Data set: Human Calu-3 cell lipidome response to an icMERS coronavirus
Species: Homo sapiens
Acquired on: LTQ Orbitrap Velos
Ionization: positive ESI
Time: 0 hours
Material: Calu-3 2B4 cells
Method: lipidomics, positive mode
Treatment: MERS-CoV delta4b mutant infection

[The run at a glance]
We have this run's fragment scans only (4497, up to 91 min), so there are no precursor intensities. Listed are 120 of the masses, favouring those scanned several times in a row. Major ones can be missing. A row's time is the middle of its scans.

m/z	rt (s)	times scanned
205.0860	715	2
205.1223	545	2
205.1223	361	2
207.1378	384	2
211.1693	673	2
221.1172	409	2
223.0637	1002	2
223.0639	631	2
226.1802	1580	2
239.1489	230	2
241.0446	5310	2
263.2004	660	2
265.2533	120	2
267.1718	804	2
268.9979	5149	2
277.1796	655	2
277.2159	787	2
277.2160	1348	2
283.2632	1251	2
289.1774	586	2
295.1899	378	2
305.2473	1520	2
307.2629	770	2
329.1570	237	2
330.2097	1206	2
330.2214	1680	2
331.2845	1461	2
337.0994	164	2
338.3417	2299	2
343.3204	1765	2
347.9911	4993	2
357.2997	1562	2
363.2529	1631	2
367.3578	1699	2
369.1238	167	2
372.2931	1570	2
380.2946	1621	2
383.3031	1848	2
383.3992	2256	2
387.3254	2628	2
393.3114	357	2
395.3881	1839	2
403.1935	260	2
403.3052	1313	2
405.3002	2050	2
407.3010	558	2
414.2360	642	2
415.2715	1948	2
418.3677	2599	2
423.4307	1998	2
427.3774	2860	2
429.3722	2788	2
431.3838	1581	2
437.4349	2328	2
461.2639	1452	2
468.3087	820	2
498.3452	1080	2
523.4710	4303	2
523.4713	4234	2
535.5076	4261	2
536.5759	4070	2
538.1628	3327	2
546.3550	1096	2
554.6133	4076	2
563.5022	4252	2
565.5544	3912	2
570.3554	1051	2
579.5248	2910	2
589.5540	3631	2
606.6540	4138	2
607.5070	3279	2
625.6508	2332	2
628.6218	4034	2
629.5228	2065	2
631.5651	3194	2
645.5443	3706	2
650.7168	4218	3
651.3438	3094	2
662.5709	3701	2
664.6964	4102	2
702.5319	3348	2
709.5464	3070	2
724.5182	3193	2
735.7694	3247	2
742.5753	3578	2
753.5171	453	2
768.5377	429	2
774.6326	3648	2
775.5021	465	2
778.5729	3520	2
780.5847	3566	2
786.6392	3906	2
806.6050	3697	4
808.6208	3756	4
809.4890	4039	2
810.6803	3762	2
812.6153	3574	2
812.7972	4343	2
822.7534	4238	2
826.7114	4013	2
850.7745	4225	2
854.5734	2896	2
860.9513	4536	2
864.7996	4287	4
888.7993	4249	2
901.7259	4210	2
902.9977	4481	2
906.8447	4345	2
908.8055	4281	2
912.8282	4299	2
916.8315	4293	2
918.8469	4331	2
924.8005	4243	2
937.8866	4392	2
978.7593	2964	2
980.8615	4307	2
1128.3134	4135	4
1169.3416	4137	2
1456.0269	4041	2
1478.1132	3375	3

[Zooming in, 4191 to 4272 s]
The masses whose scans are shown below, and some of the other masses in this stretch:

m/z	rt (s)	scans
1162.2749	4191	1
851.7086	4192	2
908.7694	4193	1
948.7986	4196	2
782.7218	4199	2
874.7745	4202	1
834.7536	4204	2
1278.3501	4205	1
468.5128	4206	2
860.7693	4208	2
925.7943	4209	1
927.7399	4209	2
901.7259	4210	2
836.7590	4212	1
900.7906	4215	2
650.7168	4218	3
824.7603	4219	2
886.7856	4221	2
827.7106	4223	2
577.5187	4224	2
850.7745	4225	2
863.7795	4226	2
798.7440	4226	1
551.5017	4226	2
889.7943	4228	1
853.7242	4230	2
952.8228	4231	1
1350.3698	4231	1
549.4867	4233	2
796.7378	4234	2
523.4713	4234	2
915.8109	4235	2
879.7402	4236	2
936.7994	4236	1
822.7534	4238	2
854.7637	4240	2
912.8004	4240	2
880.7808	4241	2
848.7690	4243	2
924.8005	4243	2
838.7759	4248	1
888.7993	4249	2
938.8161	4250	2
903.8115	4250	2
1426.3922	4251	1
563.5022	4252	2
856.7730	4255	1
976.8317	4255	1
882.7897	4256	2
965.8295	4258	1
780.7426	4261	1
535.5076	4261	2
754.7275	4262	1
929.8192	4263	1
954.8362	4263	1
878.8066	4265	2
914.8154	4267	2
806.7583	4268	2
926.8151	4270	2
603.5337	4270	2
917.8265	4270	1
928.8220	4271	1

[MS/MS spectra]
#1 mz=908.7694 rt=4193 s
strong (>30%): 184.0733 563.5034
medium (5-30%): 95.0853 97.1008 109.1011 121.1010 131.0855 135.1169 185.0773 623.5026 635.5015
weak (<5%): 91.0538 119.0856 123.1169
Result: Fragment formulas: 635.5015 C42H67O4+, 623.5026 C41H67O4+, 563.5034 C36H67O4+, 95.0853 C7H11+. Level 3: TG 55:7 | C58H98O6 | [M+NH4]+. Only the total of carbons and double bonds is known.

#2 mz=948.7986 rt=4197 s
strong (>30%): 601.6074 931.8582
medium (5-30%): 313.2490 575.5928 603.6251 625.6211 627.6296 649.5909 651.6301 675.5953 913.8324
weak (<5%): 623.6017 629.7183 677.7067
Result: Best ion formula, uncertain: C61H106NO6+.

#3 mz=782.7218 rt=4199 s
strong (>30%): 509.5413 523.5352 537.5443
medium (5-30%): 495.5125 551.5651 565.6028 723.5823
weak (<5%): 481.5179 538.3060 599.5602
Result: Best ion formula, uncertain: C48H96NO6+.

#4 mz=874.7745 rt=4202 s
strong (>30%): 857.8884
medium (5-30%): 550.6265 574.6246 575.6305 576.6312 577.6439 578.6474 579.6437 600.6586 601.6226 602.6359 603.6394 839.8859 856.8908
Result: Best ion formula, uncertain: C55H102NO6+. The selected precursor is its M+2 isotope peak.

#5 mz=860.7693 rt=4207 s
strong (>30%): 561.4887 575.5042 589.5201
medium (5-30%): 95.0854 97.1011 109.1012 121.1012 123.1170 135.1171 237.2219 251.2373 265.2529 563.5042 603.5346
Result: Fragment formulas: 589.5201 C38H69O4+, 575.5042 C37H67O4+, 561.4887 C36H65O4+, 135.1171 C10H15+, 121.1012 C9H13+, 95.0854 C7H11+. Lipid: TG 51:3 (C54H98O6, [M+NH4]+). Sum composition; the individual chains are not resolved.

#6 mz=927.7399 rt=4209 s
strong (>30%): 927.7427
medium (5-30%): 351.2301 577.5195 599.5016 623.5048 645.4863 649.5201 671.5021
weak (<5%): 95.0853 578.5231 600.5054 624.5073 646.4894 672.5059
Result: Assigned ions: 671.5021 C43H68NaO4+, 577.5195 C37H69O4+, 351.2301 C22H32NaO2+. Best ion formula, uncertain: C59H100NaO6+.

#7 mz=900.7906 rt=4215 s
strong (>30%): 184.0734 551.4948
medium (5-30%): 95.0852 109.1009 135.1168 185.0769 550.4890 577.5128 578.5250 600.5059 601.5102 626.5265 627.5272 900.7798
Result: Fragments with one fitting formula: 135.1168 C10H15+, 109.1009 C8H13+, 95.0852 C7H11+.

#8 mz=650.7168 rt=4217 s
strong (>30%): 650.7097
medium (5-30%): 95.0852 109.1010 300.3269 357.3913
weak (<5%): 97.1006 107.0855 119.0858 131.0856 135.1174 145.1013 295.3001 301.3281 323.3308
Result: Likely inorganic or metal-containing ion. A better scan would help confirm this. (p = 0.77)

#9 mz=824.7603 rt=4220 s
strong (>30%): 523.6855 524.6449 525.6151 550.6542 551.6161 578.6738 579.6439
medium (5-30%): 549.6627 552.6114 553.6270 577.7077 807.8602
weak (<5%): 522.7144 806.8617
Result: Best ion formula, uncertain: C51H100NO6+. The selected precursor is its M+2 isotope peak.

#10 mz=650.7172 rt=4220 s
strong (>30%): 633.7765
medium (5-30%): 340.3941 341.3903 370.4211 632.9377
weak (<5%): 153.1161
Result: Likely inorganic or metal-containing ion. A better scan would help confirm this. (p = 0.78)

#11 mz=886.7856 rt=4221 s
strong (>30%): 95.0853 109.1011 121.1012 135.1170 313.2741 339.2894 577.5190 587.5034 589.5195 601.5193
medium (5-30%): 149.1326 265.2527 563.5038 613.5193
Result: Peaks explained: 589.5195 C38H69O4+, 587.5034 C38H67O4+, 577.5190 C37H69O4+, 95.0853 C7H11+. Lipid: TG 53:4 (C56H100O6, [M+NH4]+). Only the total of carbons and double bonds is known.

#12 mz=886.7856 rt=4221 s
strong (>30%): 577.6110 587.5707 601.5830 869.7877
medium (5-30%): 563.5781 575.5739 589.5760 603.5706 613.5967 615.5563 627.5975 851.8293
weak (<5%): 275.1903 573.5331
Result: Fragments: 615.5563 C37H75O6+, 603.5706 C40H75O3+, 575.5739 C39H75O2+, 563.5781 C38H75O2+. Best ion formula, uncertain: C56H104NO6+.

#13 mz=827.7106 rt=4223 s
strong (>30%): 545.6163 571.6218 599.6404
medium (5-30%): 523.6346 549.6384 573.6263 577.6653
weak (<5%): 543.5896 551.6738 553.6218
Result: Composition C51H96NaO6+; not identified further. A better scan would help confirm this.

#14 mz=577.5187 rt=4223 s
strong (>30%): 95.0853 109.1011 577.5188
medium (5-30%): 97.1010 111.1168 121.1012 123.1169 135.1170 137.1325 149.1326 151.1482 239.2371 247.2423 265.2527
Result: Assigned ions: 265.2527 C18H33O+, 135.1170 C10H15+, 121.1012 C9H13+, 109.1011 C8H13+, 97.1010 C7H13+, 95.0853 C7H11+. Composition C37H69O4+; not identified further. (p = 1.00)

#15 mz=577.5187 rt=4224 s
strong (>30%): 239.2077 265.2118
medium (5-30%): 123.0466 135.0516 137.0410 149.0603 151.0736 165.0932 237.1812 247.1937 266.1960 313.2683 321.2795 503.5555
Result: Best ion formula, uncertain: C37H69O4+. A better scan would help confirm this. Some main peaks are unassigned, so the spectrum may be mixed.

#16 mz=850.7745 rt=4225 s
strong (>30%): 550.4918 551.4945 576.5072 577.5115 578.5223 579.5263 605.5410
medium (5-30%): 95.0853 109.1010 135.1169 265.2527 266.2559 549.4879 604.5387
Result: Best ion formula, uncertain: C53H102NO6+. The selected precursor is its M+2 isotope peak.

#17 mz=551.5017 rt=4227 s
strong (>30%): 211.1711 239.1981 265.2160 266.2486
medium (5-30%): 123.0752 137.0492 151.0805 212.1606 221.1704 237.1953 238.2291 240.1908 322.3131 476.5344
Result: Best ion formula, uncertain: C35H67O4+. A better scan would help confirm this.

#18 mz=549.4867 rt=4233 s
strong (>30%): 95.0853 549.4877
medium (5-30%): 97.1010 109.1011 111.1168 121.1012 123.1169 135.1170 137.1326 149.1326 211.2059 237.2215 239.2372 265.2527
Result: Fragments: 121.1012 C9H13+, 109.1011 C8H13+, 95.0853 C7H11+. Composition C35H65O4+; not identified further. (p = 0.99) Likely class: Glycerolipids.

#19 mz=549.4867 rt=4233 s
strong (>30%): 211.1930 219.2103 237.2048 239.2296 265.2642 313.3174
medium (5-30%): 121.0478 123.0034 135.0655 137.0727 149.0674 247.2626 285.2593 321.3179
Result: Composition C35H65O4+; not identified further. A better scan would help confirm this. Some main peaks are unassigned, so the spectrum may be mixed.

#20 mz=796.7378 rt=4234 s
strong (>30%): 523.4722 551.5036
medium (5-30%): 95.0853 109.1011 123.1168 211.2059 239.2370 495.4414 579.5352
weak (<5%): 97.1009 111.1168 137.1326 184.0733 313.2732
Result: triacylglycerol; TG 46:0; C49H94O6; [M+NH4]+. Sum composition; the individual chains are not resolved.

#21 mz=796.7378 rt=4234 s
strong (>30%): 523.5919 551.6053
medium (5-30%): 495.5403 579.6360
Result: Composition C49H98NO6+; not identified further. A better scan would help confirm this.

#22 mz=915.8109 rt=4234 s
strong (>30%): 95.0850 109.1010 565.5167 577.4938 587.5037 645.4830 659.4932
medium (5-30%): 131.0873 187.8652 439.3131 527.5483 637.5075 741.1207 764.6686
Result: Fragments with one fitting formula: 109.1010 C8H13+, 95.0850 C7H11+.

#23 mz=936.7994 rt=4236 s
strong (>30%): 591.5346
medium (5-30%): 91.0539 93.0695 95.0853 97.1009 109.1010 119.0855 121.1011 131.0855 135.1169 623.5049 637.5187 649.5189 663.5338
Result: Peaks explained: 649.5189 C43H69O4+, 591.5346 C38H71O4+, 109.1010 C8H13+, 95.0853 C7H11+. Lipid: TG 57:7 (C60H102O6, [M+NH4]+). Sum composition; the individual chains are not resolved.

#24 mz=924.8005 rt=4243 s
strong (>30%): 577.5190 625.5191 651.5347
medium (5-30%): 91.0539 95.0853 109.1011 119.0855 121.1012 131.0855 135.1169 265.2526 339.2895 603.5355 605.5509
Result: Peaks explained: 625.5191 C41H69O4+, 577.5190 C37H69O4+. Level 3: TG 56:6 | C59H102O6 | [M+NH4]+. Only the total of carbons and double bonds is known.

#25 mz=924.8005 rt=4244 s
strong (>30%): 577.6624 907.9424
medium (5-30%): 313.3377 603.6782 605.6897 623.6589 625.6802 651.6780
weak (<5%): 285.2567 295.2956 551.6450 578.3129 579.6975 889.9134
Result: Best ion formula, uncertain: C59H106NO6+.

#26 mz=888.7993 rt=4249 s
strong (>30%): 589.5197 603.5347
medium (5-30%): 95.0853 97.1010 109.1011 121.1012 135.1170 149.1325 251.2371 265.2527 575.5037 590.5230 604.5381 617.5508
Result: Lipid: TG 53:3 (C56H102O6, [M+NH4]+). Only the total of carbons and double bonds is known.

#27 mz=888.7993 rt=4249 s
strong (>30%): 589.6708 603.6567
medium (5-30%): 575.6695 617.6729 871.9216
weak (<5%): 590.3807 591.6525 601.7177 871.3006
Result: Composition C56H106NO6+; not identified further. A better scan would help confirm this.

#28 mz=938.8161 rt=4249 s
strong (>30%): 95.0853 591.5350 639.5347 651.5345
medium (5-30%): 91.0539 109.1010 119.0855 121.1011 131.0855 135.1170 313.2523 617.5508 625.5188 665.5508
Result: Lipid: TG 57:6 (C60H104O6, [M+NH4]+). Only the total of carbons and double bonds is known.

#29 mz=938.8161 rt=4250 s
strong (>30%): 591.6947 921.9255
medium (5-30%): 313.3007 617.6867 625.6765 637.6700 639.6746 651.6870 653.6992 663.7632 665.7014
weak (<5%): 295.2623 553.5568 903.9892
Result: Best ion formula, uncertain: C60H108NO6+. A better scan would help confirm this.

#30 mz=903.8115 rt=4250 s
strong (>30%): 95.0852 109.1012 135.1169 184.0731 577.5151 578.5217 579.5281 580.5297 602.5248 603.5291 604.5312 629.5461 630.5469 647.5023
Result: Fragments with one fitting formula: 135.1169 C10H15+, 109.1012 C8H13+, 95.0852 C7H11+.

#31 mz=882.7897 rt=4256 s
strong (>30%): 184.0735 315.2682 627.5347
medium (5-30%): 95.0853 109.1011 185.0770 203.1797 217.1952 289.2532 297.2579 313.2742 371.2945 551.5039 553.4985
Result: Fragments with one fitting formula: 109.1011 C8H13+, 95.0853 C7H11+.

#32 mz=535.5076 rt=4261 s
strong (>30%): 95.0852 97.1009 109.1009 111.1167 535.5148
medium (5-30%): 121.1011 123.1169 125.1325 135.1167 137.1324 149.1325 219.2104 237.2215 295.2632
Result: Best ion formula, uncertain: C35H67O3+. (p = 0.58)

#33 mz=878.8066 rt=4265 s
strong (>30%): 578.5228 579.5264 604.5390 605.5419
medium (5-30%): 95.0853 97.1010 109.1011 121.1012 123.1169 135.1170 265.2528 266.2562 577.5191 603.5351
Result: Fragments with one fitting formula: 135.1170 C10H15+, 123.1169 C9H15+, 109.1011 C8H13+, 97.1010 C7H13+, 95.0853 C7H11+.

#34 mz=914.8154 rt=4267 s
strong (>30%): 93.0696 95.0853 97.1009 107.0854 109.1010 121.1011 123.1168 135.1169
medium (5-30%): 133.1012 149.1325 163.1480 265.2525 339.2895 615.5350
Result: Peaks explained: 135.1169 C10H15+, 121.1011 C9H13+, 109.1010 C8H13+, 97.1009 C7H13+, 95.0853 C7H11+, 93.0696 C7H9+. triacylglycerol; TG 55:4; C58H104O6; [M+NH4]+. Only the total of carbons and double bonds is known.

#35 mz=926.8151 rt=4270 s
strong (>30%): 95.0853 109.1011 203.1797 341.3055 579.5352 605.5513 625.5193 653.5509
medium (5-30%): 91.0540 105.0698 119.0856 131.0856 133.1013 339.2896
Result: Lipid: TG 56:5 (C59H104O6, [M+NH4]+). Sum composition; the individual chains are not resolved.

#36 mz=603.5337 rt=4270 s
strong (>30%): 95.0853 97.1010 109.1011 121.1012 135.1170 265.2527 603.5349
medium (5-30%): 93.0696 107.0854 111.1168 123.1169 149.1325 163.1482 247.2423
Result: Fragment formulas: 121.1012 C9H13+, 95.0853 C7H11+. Likely formula C39H72O5 ([M+H-H2O]+, ion C39H71O4+). (p = 0.96) Likely class: Glycerolipids.

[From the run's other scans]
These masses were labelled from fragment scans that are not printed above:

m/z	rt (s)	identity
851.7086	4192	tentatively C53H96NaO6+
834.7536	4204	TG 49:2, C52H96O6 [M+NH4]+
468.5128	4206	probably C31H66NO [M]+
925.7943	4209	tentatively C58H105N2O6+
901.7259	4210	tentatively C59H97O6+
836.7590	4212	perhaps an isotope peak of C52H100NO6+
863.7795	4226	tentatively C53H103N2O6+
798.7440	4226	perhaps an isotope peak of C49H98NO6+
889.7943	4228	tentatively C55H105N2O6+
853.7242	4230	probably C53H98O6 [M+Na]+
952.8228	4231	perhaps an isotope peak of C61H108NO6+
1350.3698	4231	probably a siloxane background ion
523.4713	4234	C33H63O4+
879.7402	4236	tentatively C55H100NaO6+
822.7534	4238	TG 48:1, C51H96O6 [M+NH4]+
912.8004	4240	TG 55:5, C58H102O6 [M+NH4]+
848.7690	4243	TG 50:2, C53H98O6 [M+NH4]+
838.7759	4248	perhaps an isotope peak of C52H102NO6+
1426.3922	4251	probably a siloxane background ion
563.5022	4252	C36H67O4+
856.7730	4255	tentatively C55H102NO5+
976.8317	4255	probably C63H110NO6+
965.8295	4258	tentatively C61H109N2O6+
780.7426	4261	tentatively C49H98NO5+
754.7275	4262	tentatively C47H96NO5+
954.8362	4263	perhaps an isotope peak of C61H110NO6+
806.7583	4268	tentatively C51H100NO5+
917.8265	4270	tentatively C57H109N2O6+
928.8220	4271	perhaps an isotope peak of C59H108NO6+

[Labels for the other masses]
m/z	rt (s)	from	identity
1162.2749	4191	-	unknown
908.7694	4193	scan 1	TG 55:7, C58H98O6 [M+NH4]+
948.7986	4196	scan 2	tentatively C61H106NO6+
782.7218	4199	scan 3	tentatively C48H96NO6+
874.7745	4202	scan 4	perhaps an isotope peak of C55H102NO6+
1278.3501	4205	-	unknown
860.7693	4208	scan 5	TG 51:3, C54H98O6 [M+NH4]+
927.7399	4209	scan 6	tentatively C59H100NaO6+
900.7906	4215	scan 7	unknown
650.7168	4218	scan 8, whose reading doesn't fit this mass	unknown
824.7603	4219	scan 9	perhaps an isotope peak of C51H100NO6+
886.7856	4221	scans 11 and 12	TG 53:4, C56H100O6 [M+NH4]+
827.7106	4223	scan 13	probably C51H96NaO6+
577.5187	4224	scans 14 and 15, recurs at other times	C37H69O4+ (perhaps background, or a peak's tail)
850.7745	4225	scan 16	perhaps an isotope peak of C53H102NO6+
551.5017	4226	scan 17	tentatively C35H67O4+
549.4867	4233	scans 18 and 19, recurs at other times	C35H65O4+ (perhaps background, or a peak's tail)
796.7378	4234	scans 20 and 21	TG 46:0, C49H94O6 [M+NH4]+
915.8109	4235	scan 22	unknown
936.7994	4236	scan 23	TG 57:7, C60H102O6 [M+NH4]+
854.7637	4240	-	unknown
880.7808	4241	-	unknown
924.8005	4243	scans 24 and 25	TG 56:6, C59H102O6 [M+NH4]+
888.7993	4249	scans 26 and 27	TG 53:3, C56H102O6 [M+NH4]+
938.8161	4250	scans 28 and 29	TG 57:6, C60H104O6 [M+NH4]+
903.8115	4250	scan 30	unknown
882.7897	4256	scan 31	unknown
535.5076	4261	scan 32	tentatively C35H67O3+
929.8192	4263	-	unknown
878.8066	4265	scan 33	unknown
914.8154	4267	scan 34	TG 55:4, C58H104O6 [M+NH4]+
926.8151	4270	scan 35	TG 56:5, C59H104O6 [M+NH4]+
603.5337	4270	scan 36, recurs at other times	probably C39H72O5 [M+H-H2O]+ (perhaps background, or a peak's tail)